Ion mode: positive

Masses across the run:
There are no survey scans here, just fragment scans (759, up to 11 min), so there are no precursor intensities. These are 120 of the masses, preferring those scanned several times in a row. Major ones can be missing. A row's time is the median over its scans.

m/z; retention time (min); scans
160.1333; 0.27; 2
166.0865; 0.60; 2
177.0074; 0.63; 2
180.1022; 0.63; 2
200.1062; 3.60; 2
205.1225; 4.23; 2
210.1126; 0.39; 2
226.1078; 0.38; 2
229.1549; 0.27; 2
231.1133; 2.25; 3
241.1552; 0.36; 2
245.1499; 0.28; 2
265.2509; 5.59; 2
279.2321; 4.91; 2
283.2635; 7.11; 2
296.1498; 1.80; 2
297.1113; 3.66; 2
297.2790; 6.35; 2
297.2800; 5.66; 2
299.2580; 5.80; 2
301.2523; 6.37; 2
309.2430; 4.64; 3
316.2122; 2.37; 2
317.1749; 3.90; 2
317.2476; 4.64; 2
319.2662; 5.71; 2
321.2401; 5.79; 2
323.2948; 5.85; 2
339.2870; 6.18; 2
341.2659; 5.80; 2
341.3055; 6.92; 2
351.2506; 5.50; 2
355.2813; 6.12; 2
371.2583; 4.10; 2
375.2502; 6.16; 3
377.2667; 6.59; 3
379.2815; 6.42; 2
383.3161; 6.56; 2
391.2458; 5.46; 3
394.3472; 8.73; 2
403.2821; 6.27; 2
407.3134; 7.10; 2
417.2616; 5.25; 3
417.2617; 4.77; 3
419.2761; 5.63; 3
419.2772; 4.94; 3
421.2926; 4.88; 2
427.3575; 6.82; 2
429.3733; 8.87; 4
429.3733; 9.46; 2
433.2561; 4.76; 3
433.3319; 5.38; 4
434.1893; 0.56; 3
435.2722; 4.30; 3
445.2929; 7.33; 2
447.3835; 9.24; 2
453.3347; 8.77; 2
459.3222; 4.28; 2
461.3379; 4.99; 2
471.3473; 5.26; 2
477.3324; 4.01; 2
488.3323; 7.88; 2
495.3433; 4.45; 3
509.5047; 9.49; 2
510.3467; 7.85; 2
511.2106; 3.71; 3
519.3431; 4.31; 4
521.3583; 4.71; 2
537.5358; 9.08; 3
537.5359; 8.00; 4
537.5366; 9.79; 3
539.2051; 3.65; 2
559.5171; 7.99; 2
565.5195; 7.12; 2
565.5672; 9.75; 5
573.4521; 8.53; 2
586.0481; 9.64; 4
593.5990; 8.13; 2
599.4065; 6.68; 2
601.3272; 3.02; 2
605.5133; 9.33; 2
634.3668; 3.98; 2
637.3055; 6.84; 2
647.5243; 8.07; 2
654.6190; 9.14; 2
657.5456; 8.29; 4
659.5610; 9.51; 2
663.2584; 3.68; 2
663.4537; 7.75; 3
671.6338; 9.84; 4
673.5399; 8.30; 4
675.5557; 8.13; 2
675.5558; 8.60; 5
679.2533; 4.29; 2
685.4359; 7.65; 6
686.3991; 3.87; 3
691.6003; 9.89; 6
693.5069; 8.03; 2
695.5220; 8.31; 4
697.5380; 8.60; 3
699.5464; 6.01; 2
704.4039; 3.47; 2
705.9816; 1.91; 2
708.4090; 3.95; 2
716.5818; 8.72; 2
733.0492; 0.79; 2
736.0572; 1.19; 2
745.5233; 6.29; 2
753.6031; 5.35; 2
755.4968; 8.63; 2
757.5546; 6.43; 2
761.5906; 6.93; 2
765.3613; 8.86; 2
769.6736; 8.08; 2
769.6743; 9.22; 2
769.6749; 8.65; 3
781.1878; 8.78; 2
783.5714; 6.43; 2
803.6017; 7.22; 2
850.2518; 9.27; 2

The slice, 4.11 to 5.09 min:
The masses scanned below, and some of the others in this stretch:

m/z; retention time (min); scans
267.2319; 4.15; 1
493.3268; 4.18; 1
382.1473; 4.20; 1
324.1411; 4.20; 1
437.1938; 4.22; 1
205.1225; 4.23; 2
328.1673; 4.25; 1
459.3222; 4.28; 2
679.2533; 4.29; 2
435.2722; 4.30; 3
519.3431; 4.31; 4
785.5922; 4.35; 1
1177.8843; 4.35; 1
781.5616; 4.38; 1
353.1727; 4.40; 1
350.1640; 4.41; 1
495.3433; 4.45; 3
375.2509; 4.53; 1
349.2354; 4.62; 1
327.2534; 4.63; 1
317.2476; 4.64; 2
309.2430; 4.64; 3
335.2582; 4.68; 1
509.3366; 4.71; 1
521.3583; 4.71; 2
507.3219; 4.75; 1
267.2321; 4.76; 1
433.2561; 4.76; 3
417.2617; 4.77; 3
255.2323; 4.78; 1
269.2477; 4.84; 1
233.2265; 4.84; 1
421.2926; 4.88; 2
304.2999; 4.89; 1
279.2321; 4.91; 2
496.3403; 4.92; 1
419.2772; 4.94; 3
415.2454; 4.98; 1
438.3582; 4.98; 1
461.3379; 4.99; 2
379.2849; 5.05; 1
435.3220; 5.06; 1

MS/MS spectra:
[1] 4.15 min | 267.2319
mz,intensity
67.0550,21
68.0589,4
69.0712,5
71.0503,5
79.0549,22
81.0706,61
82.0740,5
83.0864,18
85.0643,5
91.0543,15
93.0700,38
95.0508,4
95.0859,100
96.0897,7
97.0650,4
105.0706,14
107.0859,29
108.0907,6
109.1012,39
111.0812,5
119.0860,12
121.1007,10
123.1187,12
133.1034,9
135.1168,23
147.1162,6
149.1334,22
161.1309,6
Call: The ion is C17H31O2+. Estimated probability 0.99.
Peak formulas, by exact mass: 149.1334 C11H17+ | 135.1168 C10H15+ | 121.1007 C9H13+ | 119.0860 C9H11+ | 111.0812 C7H11O+ | 109.1012 C8H13+ | 107.0859 C8H11+ | 105.0706 C8H9+ | 97.0650 C6H9O+ | 95.0859 C7H11+ | 93.0700 C7H9+ | 91.0543 C7H7+ | 85.0643 C5H9O+ | 83.0864 C6H11+ | 81.0706 C6H9+ | 79.0549 C6H7+ | 71.0503 C4H7O+ | 69.0712 C5H9+ | 67.0550 C5H7+

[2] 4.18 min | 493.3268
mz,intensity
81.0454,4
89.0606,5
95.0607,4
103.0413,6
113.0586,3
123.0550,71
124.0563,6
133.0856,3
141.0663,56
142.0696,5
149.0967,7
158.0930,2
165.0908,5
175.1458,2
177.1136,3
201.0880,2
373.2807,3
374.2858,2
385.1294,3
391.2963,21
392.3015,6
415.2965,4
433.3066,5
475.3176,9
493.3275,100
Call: Tentative composition C27H45N2O6+. Estimated probability 0.52.
Peak formulas, by exact mass: 493.3275 precursor | 475.3176 C27H43N2O5+ | 433.3066 C25H41N2O4+ | 415.2965 C25H39N2O3+ | 391.2963 C23H39N2O3+ | 165.0908 C10H13O2+ | 149.0967 C10H13O+ | 141.0663 C6H9N2O2+ | 123.0550 C6H7N2O+ | 95.0607 C5H7N2+ | 81.0454 C4H5N2+

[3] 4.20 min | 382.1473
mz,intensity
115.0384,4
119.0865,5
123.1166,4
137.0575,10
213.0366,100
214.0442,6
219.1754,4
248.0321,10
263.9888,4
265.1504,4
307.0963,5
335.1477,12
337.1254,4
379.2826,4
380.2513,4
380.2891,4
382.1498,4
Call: Tentative composition C16H25NNaO8+. Estimated probability 0.64.
Peak formulas, by exact mass: 382.1498 precursor | 213.0366 C7H10NaO6+ | 137.0575 C6H10NaO2+ | 123.1166 C9H15+ | 119.0865 C9H11+ | 115.0384 C5H7O3+

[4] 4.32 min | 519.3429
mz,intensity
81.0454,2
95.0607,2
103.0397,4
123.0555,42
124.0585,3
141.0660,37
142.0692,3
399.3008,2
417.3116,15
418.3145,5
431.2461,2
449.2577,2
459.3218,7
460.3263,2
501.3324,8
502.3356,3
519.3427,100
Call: Level 4: C29H47N2O6+.
Peak formulas, by exact mass: 519.3427 precursor | 501.3324 C29H45N2O5+ | 459.3218 C27H43N2O4+ | 431.2461 C25H35O6+ | 417.3116 C25H41N2O3+ | 399.3008 C25H39N2O2+ | 141.0660 C6H9N2O2+ | 123.0555 C6H7N2O+ | 103.0397 C4H7O3+ | 81.0454 C4H5N2+

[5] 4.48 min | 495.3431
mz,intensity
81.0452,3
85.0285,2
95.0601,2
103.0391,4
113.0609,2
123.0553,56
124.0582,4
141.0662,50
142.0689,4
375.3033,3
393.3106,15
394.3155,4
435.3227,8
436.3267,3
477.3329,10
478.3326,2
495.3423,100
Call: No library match. Tentative formulas, best first: C27H47N2O6+ 0.86. The first would be C27H46N2O6 as [M+H]+. Assuming C27H47N2O6+: assigned product ions: 477.3329 C27H45N2O5+, 435.3227 C25H43N2O4+, 393.3106 C23H41N2O3+, 375.3033 C23H39N2O2+, 141.0662 C6H9N2O2+, 123.0553 C6H7N2O+, 103.0391 C4H7O3+, 85.0285 C4H5O2+, 81.0452 C4H5N2+. Neutral losses: H2O to 477.3329, C2H4O2 to 435.3227.

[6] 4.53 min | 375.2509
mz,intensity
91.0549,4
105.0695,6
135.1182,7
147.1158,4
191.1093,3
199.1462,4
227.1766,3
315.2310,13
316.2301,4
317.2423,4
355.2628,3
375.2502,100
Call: Tentative composition C21H36NaO4+. Estimated probability 0.50.
Peak formulas, by exact mass: 375.2502 precursor | 315.2310 C19H32NaO2+ | 135.1182 C10H15+ | 105.0695 C8H9+ | 91.0549 C7H7+

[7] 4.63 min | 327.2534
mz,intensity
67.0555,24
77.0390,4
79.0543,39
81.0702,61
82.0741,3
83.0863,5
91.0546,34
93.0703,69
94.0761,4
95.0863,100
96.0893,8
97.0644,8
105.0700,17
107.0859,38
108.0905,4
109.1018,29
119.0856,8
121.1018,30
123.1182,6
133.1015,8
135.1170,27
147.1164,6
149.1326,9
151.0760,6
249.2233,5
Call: Likely formula C19H34O4 ([M+H]+, ion C19H35O4+). Estimated probability 0.81.
Peak formulas, by exact mass: 249.2233 C17H29O+ | 151.0760 C9H11O2+ | 149.1326 C11H17+ | 147.1164 C11H15+ | 135.1170 C10H15+ | 133.1015 C10H13+ | 123.1182 C9H15+ | 121.1018 C9H13+ | 119.0856 C9H11+ | 109.1018 C8H13+ | 107.0859 C8H11+ | 105.0700 C8H9+ | 97.0644 C6H9O+ | 95.0863 C7H11+ | 93.0703 C7H9+ | 91.0546 C7H7+ | 83.0863 C6H11+ | 81.0702 C6H9+ | 79.0543 C6H7+ | 67.0555 C5H7+

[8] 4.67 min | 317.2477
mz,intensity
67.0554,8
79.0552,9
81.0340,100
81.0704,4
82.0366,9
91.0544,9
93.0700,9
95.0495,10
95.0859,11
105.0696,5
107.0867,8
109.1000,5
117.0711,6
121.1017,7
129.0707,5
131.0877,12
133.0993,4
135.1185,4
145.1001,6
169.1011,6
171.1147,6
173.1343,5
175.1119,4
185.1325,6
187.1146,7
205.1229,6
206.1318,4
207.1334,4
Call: Likely formula C21H32O2 ([M+H]+, ion C21H33O2+). Estimated probability 0.82.
Peak formulas, by exact mass: 205.1229 C13H17O2+ | 185.1325 C14H17+ | 175.1119 C12H15O+ | 169.1011 C13H13+ | 129.0707 C10H9+ | 121.1017 C9H13+ | 117.0711 C9H9+ | 107.0867 C8H11+ | 105.0696 C8H9+ | 95.0859 C7H11+ | 95.0495 C6H7O+ | 93.0700 C7H9+ | 91.0544 C7H7+ | 81.0340 C5H5O+ | 79.0552 C6H7+ | 67.0554 C5H7+

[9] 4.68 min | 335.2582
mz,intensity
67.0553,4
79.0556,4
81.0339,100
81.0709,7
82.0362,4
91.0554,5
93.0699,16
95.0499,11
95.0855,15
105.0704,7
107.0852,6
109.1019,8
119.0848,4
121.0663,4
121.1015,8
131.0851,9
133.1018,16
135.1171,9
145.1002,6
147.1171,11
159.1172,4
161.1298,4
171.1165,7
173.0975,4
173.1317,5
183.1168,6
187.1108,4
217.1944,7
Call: The ion is C21H35O3+. Estimated probability 0.99.
Peak formulas, by exact mass: 217.1944 C16H25+ | 183.1168 C14H15+ | 173.1317 C13H17+ | 171.1165 C13H15+ | 159.1172 C12H15+ | 147.1171 C11H15+ | 135.1171 C10H15+ | 133.1018 C10H13+ | 131.0851 C10H11+ | 121.1015 C9H13+ | 109.1019 C8H13+ | 107.0852 C8H11+ | 105.0704 C8H9+ | 95.0855 C7H11+ | 95.0499 C6H7O+ | 93.0699 C7H9+ | 91.0554 C7H7+ | 81.0709 C6H9+ | 81.0339 C5H5O+ | 67.0553 C5H7+

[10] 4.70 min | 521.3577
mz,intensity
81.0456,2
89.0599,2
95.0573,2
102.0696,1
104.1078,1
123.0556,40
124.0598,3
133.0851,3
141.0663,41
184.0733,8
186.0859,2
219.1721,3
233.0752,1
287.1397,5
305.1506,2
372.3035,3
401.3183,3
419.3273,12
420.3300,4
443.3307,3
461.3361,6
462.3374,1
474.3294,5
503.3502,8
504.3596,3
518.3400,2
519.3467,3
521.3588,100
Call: Ion C29H49N2O6+; neutral C29H48N2O6, RDBE 7; structure open.
Peak formulas, by exact mass: 521.3588 precursor | 503.3502 C29H47N2O5+ | 461.3361 C27H45N2O4+ | 443.3307 C27H43N2O3+ | 419.3273 C25H43N2O3+ | 401.3183 C25H41N2O2+ | 305.1506 C16H21N2O4+ | 219.1721 C10H23N2O3+ | 141.0663 C6H9N2O2+ | 123.0556 C6H7N2O+ | 81.0456 C4H5N2+

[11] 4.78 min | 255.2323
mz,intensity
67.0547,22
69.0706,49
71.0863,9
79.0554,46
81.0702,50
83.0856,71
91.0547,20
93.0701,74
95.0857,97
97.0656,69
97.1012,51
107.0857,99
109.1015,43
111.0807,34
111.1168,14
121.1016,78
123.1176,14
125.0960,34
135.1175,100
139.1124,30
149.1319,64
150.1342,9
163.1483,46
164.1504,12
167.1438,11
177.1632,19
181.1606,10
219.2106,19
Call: The ion is C16H31O2+. Estimated probability 1.00.
Peak formulas, by exact mass: 219.2106 C16H27+ | 177.1632 C13H21+ | 167.1438 C11H19O+ | 139.1124 C9H15O+ | 135.1175 C10H15+ | 125.0960 C8H13O+ | 123.1176 C9H15+ | 121.1016 C9H13+ | 111.1168 C8H15+ | 111.0807 C7H11O+ | 109.1015 C8H13+ | 107.0857 C8H11+ | 97.1012 C7H13+ | 97.0656 C6H9O+ | 95.0857 C7H11+ | 93.0701 C7H9+ | 91.0547 C7H7+ | 83.0856 C6H11+ | 81.0702 C6H9+ | 79.0554 C6H7+ | 71.0863 C5H11+ | 69.0706 C5H9+ | 67.0547 C5H7+

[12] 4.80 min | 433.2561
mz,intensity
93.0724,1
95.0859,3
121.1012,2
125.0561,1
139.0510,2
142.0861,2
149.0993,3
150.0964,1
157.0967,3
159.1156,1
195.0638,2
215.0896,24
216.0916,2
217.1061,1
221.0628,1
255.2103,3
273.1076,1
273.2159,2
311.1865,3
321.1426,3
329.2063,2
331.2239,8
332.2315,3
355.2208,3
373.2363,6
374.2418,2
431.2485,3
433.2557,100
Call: Tentative composition C23H38NaO6+. Estimated probability 0.54.
Peak formulas, by exact mass: 373.2363 C21H34NaO4+ | 331.2239 C19H32NaO3+ | 311.1865 C17H27O5+ | 215.0896 C8H16NaO5+ | 195.0638 C8H12NaO4+ | 121.1012 C9H13+ | 95.0859 C7H11+

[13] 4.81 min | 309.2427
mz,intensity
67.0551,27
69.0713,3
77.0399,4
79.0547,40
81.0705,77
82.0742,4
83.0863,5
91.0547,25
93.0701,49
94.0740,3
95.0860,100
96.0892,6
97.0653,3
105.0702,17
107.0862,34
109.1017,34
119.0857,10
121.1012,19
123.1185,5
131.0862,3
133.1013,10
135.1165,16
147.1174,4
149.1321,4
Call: Comes out with scan 7, and the two masses fit one molecule, C19H34O4, as [M+H]+ there and [M+H-H2O]+ here. So this ion is probably C19H33O3+.
Chance of each structure for C19H34O4 [M+H-H2O]+: Avocadyne Acetate, C#CCCCCCCCCCCCC(O)CC(O)COC(C)=O 0.11 | not listed 0.89
Peak formulas, by exact mass: 149.1321 C11H17+ | 147.1174 C11H15+ | 135.1165 C10H15+ | 133.1013 C10H13+ | 121.1012 C9H13+ | 119.0857 C9H11+ | 109.1017 C8H13+ | 107.0862 C8H11+ | 105.0702 C8H9+ | 95.0860 C7H11+ | 93.0701 C7H9+ | 91.0547 C7H7+ | 83.0863 C6H11+ | 81.0705 C6H9+ | 79.0547 C6H7+ | 67.0551 C5H7+

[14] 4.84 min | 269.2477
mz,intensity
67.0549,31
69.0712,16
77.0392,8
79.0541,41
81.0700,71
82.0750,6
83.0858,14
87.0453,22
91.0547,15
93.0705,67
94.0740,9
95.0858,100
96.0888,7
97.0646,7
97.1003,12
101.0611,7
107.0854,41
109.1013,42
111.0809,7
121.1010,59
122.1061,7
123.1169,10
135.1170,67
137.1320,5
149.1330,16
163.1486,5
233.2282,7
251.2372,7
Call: The ion is C17H33O2+. Estimated probability 1.00.
Peak formulas, by exact mass: 251.2372 C17H31O+ | 233.2282 C17H29+ | 137.1320 C10H17+ | 135.1170 C10H15+ | 123.1169 C9H15+ | 121.1010 C9H13+ | 111.0809 C7H11O+ | 109.1013 C8H13+ | 107.0854 C8H11+ | 101.0611 C5H9O2+ | 97.1003 C7H13+ | 97.0646 C6H9O+ | 95.0858 C7H11+ | 93.0705 C7H9+ | 91.0547 C7H7+ | 87.0453 C4H7O2+ | 83.0858 C6H11+ | 81.0700 C6H9+ | 79.0541 C6H7+ | 77.0392 C6H5+ | 67.0549 C5H7+

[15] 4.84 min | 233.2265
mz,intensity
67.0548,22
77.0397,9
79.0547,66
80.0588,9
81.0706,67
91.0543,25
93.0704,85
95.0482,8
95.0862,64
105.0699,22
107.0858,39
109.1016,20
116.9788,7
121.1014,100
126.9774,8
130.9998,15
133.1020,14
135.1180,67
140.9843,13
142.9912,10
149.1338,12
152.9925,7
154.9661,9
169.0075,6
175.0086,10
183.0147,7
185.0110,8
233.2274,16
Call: The ion is C17H29+. Estimated probability 0.99.
Chance of each structure for C17H30O [M+H-H2O]+: C=CCCCCCC(O)C=CC=CCCCCC (in silico) 0.06 | C=CCCCCCC=CC=CC(O)CCCCC (in silico) 0.05 | not listed 0.89
Peak formulas, by exact mass: 233.2274 precursor | 149.1338 C11H17+ | 135.1180 C10H15+ | 133.1020 C10H13+ | 121.1014 C9H13+ | 109.1016 C8H13+ | 107.0858 C8H11+ | 105.0699 C8H9+ | 95.0862 C7H11+ | 93.0704 C7H9+ | 91.0543 C7H7+ | 81.0706 C6H9+ | 79.0547 C6H7+ | 77.0397 C6H5+ | 67.0548 C5H7+

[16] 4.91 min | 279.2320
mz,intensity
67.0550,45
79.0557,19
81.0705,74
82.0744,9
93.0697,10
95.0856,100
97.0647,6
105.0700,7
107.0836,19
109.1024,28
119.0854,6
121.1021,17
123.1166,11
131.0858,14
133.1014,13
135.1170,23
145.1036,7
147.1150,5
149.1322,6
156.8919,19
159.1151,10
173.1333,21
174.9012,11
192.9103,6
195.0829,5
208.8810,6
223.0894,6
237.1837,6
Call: The ion is C18H31O2+. Estimated probability 1.00. Likely class: Fatty Acyls.
Peak formulas, by exact mass: 237.1837 C15H25O2+ | 149.1322 C11H17+ | 135.1170 C10H15+ | 133.1014 C10H13+ | 131.0858 C10H11+ | 123.1166 C9H15+ | 121.1021 C9H13+ | 119.0854 C9H11+ | 109.1024 C8H13+ | 105.0700 C8H9+ | 97.0647 C6H9O+ | 95.0856 C7H11+ | 93.0697 C7H9+ | 81.0705 C6H9+ | 67.0550 C5H7+

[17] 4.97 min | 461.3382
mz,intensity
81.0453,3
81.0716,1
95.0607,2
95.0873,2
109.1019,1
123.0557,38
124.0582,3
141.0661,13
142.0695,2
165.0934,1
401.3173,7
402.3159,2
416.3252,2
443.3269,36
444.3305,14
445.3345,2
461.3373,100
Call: The ion is C27H45N2O4+. Estimated probability 0.99.
Peak formulas, by exact mass: 461.3373 precursor | 443.3269 C27H43N2O3+ | 401.3173 C25H41N2O2+ | 141.0661 C6H9N2O2+ | 123.0557 C6H7N2O+ | 95.0607 C5H7N2+ | 81.0453 C4H5N2+

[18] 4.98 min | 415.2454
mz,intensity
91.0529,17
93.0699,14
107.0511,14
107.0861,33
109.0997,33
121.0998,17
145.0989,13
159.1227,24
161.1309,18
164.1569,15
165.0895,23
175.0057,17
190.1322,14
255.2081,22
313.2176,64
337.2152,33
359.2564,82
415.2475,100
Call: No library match. Tentative formulas, best first: C23H36NaO5+ 0.22. By mass alone: 107.0861 C8H11+, 93.0699 C7H9+.

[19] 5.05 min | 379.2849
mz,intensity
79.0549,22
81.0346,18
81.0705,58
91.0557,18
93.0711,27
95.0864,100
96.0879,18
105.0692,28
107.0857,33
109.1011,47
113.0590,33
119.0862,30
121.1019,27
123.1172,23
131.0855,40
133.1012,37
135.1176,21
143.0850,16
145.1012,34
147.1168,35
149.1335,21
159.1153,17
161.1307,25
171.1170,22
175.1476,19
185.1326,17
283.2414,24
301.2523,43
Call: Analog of Methyl Deoxycholate (COC(=O)CCC(C)C1CCC2C3CCC4CC(O)CCC4(C)C3CC(O)C12C); mass difference -28.0313, -C2H4. 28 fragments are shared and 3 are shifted. Formula C23H38O4, [M+H]+. The link is tentative.
Peak formulas, by exact mass: 185.1326 C14H17+ | 175.1476 C13H19+ | 171.1170 C13H15+ | 149.1335 C11H17+ | 147.1168 C11H15+ | 145.1012 C11H13+ | 143.0850 C11H11+ | 135.1176 C10H15+ | 133.1012 C10H13+ | 131.0855 C10H11+ | 123.1172 C9H15+ | 121.1019 C9H13+ | 119.0862 C9H11+ | 109.1011 C8H13+ | 107.0857 C8H11+ | 105.0692 C8H9+ | 95.0864 C7H11+ | 93.0711 C7H9+ | 81.0705 C6H9+ | 81.0346 C5H5O+ | 79.0549 C6H7+

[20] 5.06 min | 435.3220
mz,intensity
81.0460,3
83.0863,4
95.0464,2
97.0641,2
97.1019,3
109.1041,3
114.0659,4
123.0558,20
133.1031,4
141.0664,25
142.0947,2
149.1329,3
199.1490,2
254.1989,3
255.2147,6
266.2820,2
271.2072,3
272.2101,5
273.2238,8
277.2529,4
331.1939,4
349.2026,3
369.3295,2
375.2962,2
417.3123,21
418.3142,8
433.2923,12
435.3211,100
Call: Tentative composition C25H43N2O4+. Estimated probability 0.78.
Peak formulas, by exact mass: 435.3211 precursor | 417.3123 C25H41N2O3+ | 277.2529 C19H33O+ | 273.2238 C19H29O+ | 271.2072 C19H27O+ | 199.1490 C15H19+ | 149.1329 C11H17+ | 141.0664 C6H9N2O2+ | 123.0558 C6H7N2O+ | 97.1019 C7H13+ | 97.0641 C6H9O+ | 83.0863 C6H11+ | 81.0460 C4H5N2+

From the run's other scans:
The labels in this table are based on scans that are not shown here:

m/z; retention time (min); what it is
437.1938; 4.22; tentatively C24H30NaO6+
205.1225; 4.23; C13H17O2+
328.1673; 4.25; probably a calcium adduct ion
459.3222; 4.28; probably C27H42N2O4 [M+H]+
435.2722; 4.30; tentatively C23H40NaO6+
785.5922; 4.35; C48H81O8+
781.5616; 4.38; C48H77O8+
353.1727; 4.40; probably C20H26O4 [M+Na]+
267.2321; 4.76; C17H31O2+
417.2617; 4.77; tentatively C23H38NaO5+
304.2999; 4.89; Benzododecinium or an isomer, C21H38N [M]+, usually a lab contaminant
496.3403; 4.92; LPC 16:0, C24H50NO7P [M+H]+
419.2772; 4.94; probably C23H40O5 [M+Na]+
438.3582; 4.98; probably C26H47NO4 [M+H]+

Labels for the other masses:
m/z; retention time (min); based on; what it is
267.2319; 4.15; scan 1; C17H31O2+
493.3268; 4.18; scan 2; tentatively C27H45N2O6+
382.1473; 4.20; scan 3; tentatively C16H25NNaO8+
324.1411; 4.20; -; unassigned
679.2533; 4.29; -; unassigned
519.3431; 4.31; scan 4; C29H47N2O6+
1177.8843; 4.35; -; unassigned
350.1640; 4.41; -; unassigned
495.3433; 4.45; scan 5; unassigned
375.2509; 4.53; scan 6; tentatively C21H36NaO4+
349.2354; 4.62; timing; probably [M+Na]+ of the molecule that gives 327.2534 (C19H34O4)
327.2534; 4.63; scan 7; probably C19H34O4 [M+H]+
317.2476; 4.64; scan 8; probably C21H32O2 [M+H]+
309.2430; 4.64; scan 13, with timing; probably [M+H-H2O]+ of the molecule that gives 327.2534 (C19H34O4)
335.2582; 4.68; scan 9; C21H35O3+
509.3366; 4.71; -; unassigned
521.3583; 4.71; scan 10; C29H49N2O6+
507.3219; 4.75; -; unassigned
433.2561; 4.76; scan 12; tentatively C23H38NaO6+
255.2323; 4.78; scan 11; C16H31O2+
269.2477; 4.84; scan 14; C17H33O2+
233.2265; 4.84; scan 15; C17H29+
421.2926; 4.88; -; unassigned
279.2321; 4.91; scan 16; C18H31O2+
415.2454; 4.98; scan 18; unassigned
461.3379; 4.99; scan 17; C27H45N2O4+
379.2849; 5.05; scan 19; probably C23H38O4 [M+H]+
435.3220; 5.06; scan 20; tentatively C25H43N2O4+

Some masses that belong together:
- At 4.63 min, 3 masses probably come from one molecule, C19H34O4: 327.2534 [M+H]+, 349.2354 [M+Na]+ and 309.2430 [M+H-H2O]+.